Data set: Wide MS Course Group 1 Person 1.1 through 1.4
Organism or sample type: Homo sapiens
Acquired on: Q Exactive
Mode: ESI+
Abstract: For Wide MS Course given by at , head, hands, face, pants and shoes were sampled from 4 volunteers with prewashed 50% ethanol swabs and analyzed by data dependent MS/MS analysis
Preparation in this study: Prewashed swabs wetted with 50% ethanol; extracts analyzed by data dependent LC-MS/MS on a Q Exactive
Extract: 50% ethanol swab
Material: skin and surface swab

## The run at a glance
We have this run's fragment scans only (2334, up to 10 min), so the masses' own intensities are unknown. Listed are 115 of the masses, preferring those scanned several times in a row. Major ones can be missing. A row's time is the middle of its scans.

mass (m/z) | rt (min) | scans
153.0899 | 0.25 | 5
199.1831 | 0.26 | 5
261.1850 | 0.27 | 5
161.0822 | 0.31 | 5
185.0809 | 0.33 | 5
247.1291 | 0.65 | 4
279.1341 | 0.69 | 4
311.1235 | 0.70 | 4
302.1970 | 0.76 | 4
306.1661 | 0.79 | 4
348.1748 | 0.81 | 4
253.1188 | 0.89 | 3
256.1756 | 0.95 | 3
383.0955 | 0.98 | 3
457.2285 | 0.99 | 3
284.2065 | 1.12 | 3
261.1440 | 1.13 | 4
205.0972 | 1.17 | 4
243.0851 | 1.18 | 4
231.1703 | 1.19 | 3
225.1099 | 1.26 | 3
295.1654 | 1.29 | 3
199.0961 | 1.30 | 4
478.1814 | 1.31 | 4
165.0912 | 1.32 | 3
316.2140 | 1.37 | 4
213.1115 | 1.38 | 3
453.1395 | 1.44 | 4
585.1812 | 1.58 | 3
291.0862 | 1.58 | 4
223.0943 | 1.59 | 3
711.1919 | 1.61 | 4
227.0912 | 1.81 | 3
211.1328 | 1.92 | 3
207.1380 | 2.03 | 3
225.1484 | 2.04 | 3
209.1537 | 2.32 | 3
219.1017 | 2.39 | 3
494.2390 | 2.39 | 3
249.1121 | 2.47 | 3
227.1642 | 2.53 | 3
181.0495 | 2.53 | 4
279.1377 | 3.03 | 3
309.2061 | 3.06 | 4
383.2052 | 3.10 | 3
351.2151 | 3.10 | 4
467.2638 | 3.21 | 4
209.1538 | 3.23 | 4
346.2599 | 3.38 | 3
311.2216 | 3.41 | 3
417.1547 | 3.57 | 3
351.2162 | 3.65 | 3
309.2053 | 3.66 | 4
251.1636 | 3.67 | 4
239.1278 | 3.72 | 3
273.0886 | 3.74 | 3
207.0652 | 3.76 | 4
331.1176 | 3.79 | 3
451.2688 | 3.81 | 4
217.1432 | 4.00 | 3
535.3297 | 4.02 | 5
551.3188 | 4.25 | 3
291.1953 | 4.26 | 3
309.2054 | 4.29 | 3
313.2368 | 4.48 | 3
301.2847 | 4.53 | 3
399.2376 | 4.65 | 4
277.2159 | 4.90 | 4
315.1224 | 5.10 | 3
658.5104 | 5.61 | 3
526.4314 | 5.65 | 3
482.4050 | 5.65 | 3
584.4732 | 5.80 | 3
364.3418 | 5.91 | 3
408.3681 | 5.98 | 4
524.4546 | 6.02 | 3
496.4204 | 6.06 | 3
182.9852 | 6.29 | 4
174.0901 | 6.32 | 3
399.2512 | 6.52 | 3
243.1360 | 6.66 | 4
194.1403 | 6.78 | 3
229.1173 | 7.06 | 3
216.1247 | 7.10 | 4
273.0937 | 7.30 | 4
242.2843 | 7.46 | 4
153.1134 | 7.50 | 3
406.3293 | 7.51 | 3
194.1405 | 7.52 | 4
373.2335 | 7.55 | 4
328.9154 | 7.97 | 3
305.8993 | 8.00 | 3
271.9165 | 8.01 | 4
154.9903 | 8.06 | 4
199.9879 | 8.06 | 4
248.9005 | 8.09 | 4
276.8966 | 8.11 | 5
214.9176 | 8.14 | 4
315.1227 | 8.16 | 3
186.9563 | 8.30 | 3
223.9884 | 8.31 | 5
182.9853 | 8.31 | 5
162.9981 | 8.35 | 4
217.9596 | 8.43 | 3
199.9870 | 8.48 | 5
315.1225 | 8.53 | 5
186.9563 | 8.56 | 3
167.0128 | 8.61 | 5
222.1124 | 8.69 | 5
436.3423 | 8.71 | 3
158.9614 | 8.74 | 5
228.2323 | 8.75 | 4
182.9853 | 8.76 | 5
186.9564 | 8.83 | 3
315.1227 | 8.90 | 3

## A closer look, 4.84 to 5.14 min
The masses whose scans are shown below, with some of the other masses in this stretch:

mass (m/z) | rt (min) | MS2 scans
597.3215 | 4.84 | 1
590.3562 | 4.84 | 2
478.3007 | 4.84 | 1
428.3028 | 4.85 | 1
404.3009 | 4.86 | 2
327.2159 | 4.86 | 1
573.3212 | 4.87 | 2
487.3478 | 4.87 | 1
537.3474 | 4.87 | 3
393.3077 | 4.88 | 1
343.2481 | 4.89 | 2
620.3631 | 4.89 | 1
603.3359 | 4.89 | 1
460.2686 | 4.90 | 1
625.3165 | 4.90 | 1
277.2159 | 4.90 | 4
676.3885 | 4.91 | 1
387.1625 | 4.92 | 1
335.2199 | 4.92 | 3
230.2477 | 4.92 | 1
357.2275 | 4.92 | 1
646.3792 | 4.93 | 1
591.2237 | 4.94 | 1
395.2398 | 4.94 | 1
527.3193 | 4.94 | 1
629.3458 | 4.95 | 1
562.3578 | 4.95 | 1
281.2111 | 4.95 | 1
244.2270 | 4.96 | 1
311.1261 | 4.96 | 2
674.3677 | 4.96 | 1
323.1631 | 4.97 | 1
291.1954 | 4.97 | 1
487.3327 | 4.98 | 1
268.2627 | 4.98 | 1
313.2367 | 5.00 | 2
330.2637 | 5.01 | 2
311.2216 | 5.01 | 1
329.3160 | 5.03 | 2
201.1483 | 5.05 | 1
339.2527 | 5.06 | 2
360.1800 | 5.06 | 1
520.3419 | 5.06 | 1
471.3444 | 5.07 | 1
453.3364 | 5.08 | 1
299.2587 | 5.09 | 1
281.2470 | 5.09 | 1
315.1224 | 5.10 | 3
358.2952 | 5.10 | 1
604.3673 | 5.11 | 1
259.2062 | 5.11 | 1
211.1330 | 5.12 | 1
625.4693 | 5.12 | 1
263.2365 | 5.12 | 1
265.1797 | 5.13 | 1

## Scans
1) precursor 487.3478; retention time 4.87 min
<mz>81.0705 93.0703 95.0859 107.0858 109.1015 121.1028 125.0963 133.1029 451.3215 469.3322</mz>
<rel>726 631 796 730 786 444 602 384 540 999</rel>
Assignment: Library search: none. No formula scored well. Low-mass fragments fit 125.0963 C8H13O+, 109.1015 C8H13+, 107.0858 C8H11+, 95.0859 C7H11+, 93.0703 C7H9+, 81.0705 C6H9+.

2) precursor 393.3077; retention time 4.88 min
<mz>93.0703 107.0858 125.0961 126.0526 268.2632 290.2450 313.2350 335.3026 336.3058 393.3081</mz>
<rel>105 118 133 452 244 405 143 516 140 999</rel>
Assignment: Tentatively Myristamidopropyl betaine, CCCCCCCCCCCCCC(=O)NCCC[N+](C)(C)CC(=O)[O-] or a related isomer (C21H42N2O3, [M+Na]+). This scan alone may not settle the call.
Peak assignments: 393.3081: C21H42N2NaO3+ (precursor); 335.3026: C19H40N2NaO+; 290.2450: C17H33NNaO+; 268.2632: C17H34NO+; 126.0526: C4H9NNaO2+; 125.0961: C8H13O+; 107.0858: C8H11+; 93.0703: C7H9+

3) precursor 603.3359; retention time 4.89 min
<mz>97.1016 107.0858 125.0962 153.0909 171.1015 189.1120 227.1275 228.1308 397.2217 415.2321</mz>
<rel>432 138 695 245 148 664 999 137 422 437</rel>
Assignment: Tentative composition C30H51O12+.
Peak assignments: 415.2321: C21H35O8+; 397.2217: C21H33O7+; 227.1275: C12H19O4+; 189.1120: C9H17O4+; 171.1015: C9H15O3+; 153.0909: C9H13O2+; 125.0962: C8H13O+; 107.0858: C8H11+; 97.1016: C7H13+

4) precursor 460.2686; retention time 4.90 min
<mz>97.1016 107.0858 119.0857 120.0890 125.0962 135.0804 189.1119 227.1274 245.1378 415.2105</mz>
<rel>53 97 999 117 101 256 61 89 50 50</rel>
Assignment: Tentative composition C26H38NO6+. This scan alone may not settle the call.
Peak assignments: 415.2105: C24H31O6+; 245.1378: C12H21O5+; 227.1274: C12H19O4+; 189.1119: C9H17O4+; 135.0804: C9H11O+; 125.0962: C8H13O+; 119.0857: C9H11+; 107.0858: C8H11+; 97.1016: C7H13+

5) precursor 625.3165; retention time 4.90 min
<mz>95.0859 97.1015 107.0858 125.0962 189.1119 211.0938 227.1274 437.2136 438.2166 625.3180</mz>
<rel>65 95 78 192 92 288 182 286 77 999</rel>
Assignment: Tentative composition C30H50NaO12+.
Peak assignments: 625.3180: C30H50NaO12+ (precursor); 437.2136: C21H34NaO8+; 227.1274: C12H19O4+; 211.0938: C9H16NaO4+; 189.1119: C9H17O4+; 125.0962: C8H13O+; 107.0858: C8H11+; 97.1015: C7H13+; 95.0859: C7H11+

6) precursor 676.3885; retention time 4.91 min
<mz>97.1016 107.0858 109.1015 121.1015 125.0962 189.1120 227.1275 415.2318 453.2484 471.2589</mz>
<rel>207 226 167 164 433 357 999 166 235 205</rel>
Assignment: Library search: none. Candidate ion formulas, none certain: C33H58NO13+ 0.38. Low-mass fragments fit 125.0962 C8H13O+, 121.1015 C9H13+, 109.1015 C8H13+, 107.0858 C8H11+, 97.1016 C7H13+.

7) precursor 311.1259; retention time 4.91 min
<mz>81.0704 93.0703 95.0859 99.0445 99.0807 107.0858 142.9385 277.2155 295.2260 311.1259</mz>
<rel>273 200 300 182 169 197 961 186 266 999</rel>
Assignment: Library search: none. No formula scored well. Low-mass fragments fit 107.0858 C8H11+, 99.0807 C6H11O+, 99.0445 C5H7O2+, 95.0859 C7H11+, 93.0703 C7H9+, 81.0704 C6H9+.

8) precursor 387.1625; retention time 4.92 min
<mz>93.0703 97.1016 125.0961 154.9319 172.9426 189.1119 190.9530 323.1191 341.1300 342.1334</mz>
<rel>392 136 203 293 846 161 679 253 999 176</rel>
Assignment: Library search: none. No formula scored well. Low-mass fragments fit 97.1016 C7H13+, 93.0703 C7H9+.

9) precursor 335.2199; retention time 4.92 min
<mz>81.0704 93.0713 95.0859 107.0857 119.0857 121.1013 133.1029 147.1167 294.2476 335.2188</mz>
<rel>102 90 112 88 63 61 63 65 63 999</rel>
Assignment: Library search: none. No formula scored well. Low-mass fragments fit 147.1167 C11H15+, 121.1013 C9H13+, 119.0857 C9H11+, 107.0857 C8H11+, 95.0859 C7H11+, 81.0704 C6H9+.

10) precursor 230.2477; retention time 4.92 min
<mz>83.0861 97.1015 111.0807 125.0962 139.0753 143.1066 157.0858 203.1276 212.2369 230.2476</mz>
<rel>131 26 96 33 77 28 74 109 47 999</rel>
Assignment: Likely formula C14H31NO ([M+H]+, ion C14H32NO+).

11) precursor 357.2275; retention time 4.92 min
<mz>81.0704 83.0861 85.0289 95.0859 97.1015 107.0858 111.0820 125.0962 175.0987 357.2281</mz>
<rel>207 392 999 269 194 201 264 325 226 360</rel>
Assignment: Tentative composition C19H33O6+. The call may need more than this one scan.
Peak assignments: 357.2281: C19H33O6+ (precursor); 125.0962: C8H13O+; 107.0858: C8H11+; 97.1015: C7H13+; 95.0859: C7H11+; 85.0289: C4H5O2+; 83.0861: C6H11+; 81.0704: C6H9+

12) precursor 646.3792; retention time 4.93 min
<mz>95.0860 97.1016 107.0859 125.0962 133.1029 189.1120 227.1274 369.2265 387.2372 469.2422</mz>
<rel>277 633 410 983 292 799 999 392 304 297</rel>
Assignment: Tentative composition C32H56NO12+. Another ion of the same compound would help confirm this.
Peak assignments: 469.2422: C24H37O9+; 387.2372: C20H35O7+; 369.2265: C20H33O6+; 227.1274: C12H19O4+; 189.1120: C9H17O4+; 125.0962: C8H13O+; 107.0859: C8H11+; 97.1016: C7H13+; 95.0860: C7H11+

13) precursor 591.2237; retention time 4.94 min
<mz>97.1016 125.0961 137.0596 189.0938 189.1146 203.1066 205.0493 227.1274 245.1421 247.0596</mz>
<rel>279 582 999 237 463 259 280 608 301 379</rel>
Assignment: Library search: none. Candidate ion formulas, none certain: C21H39N2O17+ 0.29. Low-mass fragments fit 97.1016 C7H13+.

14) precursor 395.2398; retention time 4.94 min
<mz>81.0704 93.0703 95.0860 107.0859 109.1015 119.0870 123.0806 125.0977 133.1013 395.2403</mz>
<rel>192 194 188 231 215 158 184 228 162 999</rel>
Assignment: Likely formula C20H36O6 ([M+Na]+, ion C20H36NaO6+). Another ion of the same compound would help confirm this.
Peak assignments: 395.2403: C20H36NaO6+ (precursor); 133.1013: C10H13+; 123.0806: C8H11O+; 109.1015: C8H13+; 107.0859: C8H11+; 95.0860: C7H11+; 93.0703: C7H9+; 81.0704: C6H9+

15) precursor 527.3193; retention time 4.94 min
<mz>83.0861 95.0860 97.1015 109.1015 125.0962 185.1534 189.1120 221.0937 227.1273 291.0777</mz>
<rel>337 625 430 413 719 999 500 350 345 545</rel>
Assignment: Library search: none. Candidate ion formulas, none certain: C26H48NaO9+ 0.14. Low-mass fragments fit 125.0962 C8H13O+, 109.1015 C8H13+, 97.1015 C7H13+, 95.0860 C7H11+, 83.0861 C6H11+.

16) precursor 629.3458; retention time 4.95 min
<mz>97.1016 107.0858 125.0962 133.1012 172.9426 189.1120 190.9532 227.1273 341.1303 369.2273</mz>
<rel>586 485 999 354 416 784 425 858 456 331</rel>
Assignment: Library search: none. No formula scored well. Low-mass fragments fit 133.1012 C10H13+, 107.0858 C8H11+, 97.1016 C7H13+.

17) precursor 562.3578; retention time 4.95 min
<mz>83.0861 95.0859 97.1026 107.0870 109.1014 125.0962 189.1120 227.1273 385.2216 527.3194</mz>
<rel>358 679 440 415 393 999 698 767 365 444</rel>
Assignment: Tentative composition C28H52NO10+.
Peak assignments: 527.3194: C28H47O9+; 385.2216: C20H33O7+; 227.1273: C12H19O4+; 189.1120: C9H17O4+; 125.0962: C8H13O+; 109.1014: C8H13+; 95.0859: C7H11+; 83.0861: C6H11+

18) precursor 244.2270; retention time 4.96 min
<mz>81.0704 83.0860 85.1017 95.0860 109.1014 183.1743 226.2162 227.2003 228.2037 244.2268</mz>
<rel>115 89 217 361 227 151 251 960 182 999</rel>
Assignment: Tentatively N-lauroylethanolamine, CCCCCCCCCCCC(=O)NCCO or a related isomer (C14H29NO2, [M+H]+). Class: Organonitrogen compounds.
Peak assignments: 244.2268: C14H30NO2+ (precursor); 227.2003: C14H27O2+; 226.2162: C14H28NO+; 183.1743: C12H23O+; 109.1014: C8H13+; 95.0860: C7H11+; 85.1017: C6H13+; 83.0860: C6H11+; 81.0704: C6H9+

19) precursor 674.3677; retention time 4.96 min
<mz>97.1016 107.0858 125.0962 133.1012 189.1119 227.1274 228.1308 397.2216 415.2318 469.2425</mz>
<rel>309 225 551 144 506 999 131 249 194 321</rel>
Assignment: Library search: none. No formula scored well. Low-mass fragments fit 133.1012 C10H13+, 107.0858 C8H11+, 97.1016 C7H13+.

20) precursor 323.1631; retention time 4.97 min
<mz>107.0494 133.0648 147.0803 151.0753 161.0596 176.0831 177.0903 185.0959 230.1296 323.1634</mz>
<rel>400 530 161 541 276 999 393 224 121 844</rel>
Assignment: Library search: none. Candidate ion formulas, none certain: C21H23O3+ 0.74. Assuming C21H23O3+: assigned product ions: 185.0959 C13H13O+, 177.0903 C11H13O2+, 161.0596 C10H9O2+, 151.0753 C9H11O2+, 147.0803 C10H11O+, 133.0648 C9H9O+, 107.0494 C7H7O+.

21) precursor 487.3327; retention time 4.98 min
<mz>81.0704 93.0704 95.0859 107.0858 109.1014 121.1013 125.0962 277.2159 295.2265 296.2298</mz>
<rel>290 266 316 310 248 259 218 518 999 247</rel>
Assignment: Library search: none. No formula scored well. Low-mass fragments fit 121.1013 C9H13+, 109.1014 C8H13+, 107.0858 C8H11+, 95.0859 C7H11+, 93.0704 C7H9+, 81.0704 C6H9+.

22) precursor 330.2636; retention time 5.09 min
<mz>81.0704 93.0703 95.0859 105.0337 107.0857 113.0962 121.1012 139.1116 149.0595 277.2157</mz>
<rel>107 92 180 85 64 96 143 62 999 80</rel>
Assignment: Likely formula C18H32O4 ([M+NH4]+, ion C18H36NO4+).
Peak assignments: 277.2157: C18H29O2+; 149.0595: C9H9O2+; 139.1116: C9H15O+; 121.1012: C9H13+; 113.0962: C7H13O+; 107.0857: C8H11+; 105.0337: C7H5O+; 95.0859: C7H11+; 93.0703: C7H9+; 81.0704: C6H9+

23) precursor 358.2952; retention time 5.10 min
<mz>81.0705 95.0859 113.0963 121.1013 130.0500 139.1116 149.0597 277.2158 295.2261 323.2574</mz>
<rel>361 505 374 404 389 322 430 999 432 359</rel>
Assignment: Tentative composition C20H40NO4+.
Peak assignments: 323.2574: C20H35O3+; 295.2261: C18H31O3+; 277.2158: C18H29O2+; 149.0597: C9H9O2+; 139.1116: C9H15O+; 121.1013: C9H13+; 113.0963: C7H13O+; 95.0859: C7H11+; 81.0705: C6H9+

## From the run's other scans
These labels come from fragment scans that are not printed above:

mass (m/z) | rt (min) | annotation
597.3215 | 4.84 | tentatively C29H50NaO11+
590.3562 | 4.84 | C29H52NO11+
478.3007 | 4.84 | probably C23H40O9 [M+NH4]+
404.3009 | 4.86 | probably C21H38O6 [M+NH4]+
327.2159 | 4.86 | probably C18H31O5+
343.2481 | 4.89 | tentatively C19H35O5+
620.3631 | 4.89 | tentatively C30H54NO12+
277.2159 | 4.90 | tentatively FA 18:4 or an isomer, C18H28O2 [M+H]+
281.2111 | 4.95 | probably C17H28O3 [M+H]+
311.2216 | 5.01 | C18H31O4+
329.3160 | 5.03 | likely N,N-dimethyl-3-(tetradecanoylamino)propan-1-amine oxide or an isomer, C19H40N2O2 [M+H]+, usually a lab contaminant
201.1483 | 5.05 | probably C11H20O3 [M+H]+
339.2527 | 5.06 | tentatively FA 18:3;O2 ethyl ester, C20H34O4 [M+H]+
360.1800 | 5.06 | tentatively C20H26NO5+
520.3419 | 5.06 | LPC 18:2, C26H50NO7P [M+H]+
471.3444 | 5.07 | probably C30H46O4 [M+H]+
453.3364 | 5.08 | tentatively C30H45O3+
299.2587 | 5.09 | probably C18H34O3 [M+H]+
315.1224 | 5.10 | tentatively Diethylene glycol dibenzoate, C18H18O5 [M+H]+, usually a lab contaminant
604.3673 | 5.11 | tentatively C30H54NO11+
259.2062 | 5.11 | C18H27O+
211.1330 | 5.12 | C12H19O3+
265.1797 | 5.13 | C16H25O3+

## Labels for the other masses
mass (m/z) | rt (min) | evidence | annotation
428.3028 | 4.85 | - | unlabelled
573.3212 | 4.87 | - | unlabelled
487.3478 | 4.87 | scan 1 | unlabelled
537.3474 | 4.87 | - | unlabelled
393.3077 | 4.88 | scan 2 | tentatively Myristamidopropyl betaine or an isomer, C21H42N2O3 [M+Na]+, usually a lab contaminant
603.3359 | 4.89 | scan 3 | tentatively C30H51O12+
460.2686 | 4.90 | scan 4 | tentatively C26H38NO6+
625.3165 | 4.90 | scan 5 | tentatively C30H50NaO12+
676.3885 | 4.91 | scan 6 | unlabelled
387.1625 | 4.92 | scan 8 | unlabelled
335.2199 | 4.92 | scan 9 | unlabelled
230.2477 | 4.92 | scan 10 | probably C14H31NO [M+H]+
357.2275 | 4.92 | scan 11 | tentatively C19H33O6+
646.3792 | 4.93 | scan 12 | tentatively C32H56NO12+
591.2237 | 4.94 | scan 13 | unlabelled
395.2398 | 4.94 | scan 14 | probably C20H36O6 [M+Na]+
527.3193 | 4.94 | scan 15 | unlabelled
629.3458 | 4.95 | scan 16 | unlabelled
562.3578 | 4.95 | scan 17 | tentatively C28H52NO10+
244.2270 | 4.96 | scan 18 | tentatively N-lauroylethanolamine or an isomer, C14H29NO2 [M+H]+
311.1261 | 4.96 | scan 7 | unlabelled
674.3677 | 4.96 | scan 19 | unlabelled
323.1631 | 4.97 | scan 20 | unlabelled
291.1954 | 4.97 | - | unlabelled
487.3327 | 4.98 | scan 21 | unlabelled
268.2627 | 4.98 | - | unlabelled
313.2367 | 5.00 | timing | probably [M+H]+ of the molecule that gives 330.2637 (C18H32O4)
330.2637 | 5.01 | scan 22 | probably C18H32O4 [M+NH4]+
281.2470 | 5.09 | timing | probably [M+H-H2O]+ of the molecule that gives 299.2587 (C18H34O3)
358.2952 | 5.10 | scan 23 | tentatively C20H40NO4+
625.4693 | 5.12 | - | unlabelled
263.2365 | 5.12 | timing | probably [M+H-2H2O]+ of the molecule that gives 299.2587 (C18H34O3)

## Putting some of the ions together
- At 5.01 min, 2 masses probably come from one molecule, C18H32O4: 330.2637 [M+NH4]+ and 313.2367 [M+H]+.
- At 5.09 min, 3 masses probably come from one molecule, C18H34O3: 299.2587 [M+H]+, 281.2470 [M+H-H2O]+ and 263.2365 [M+H-2H2O]+.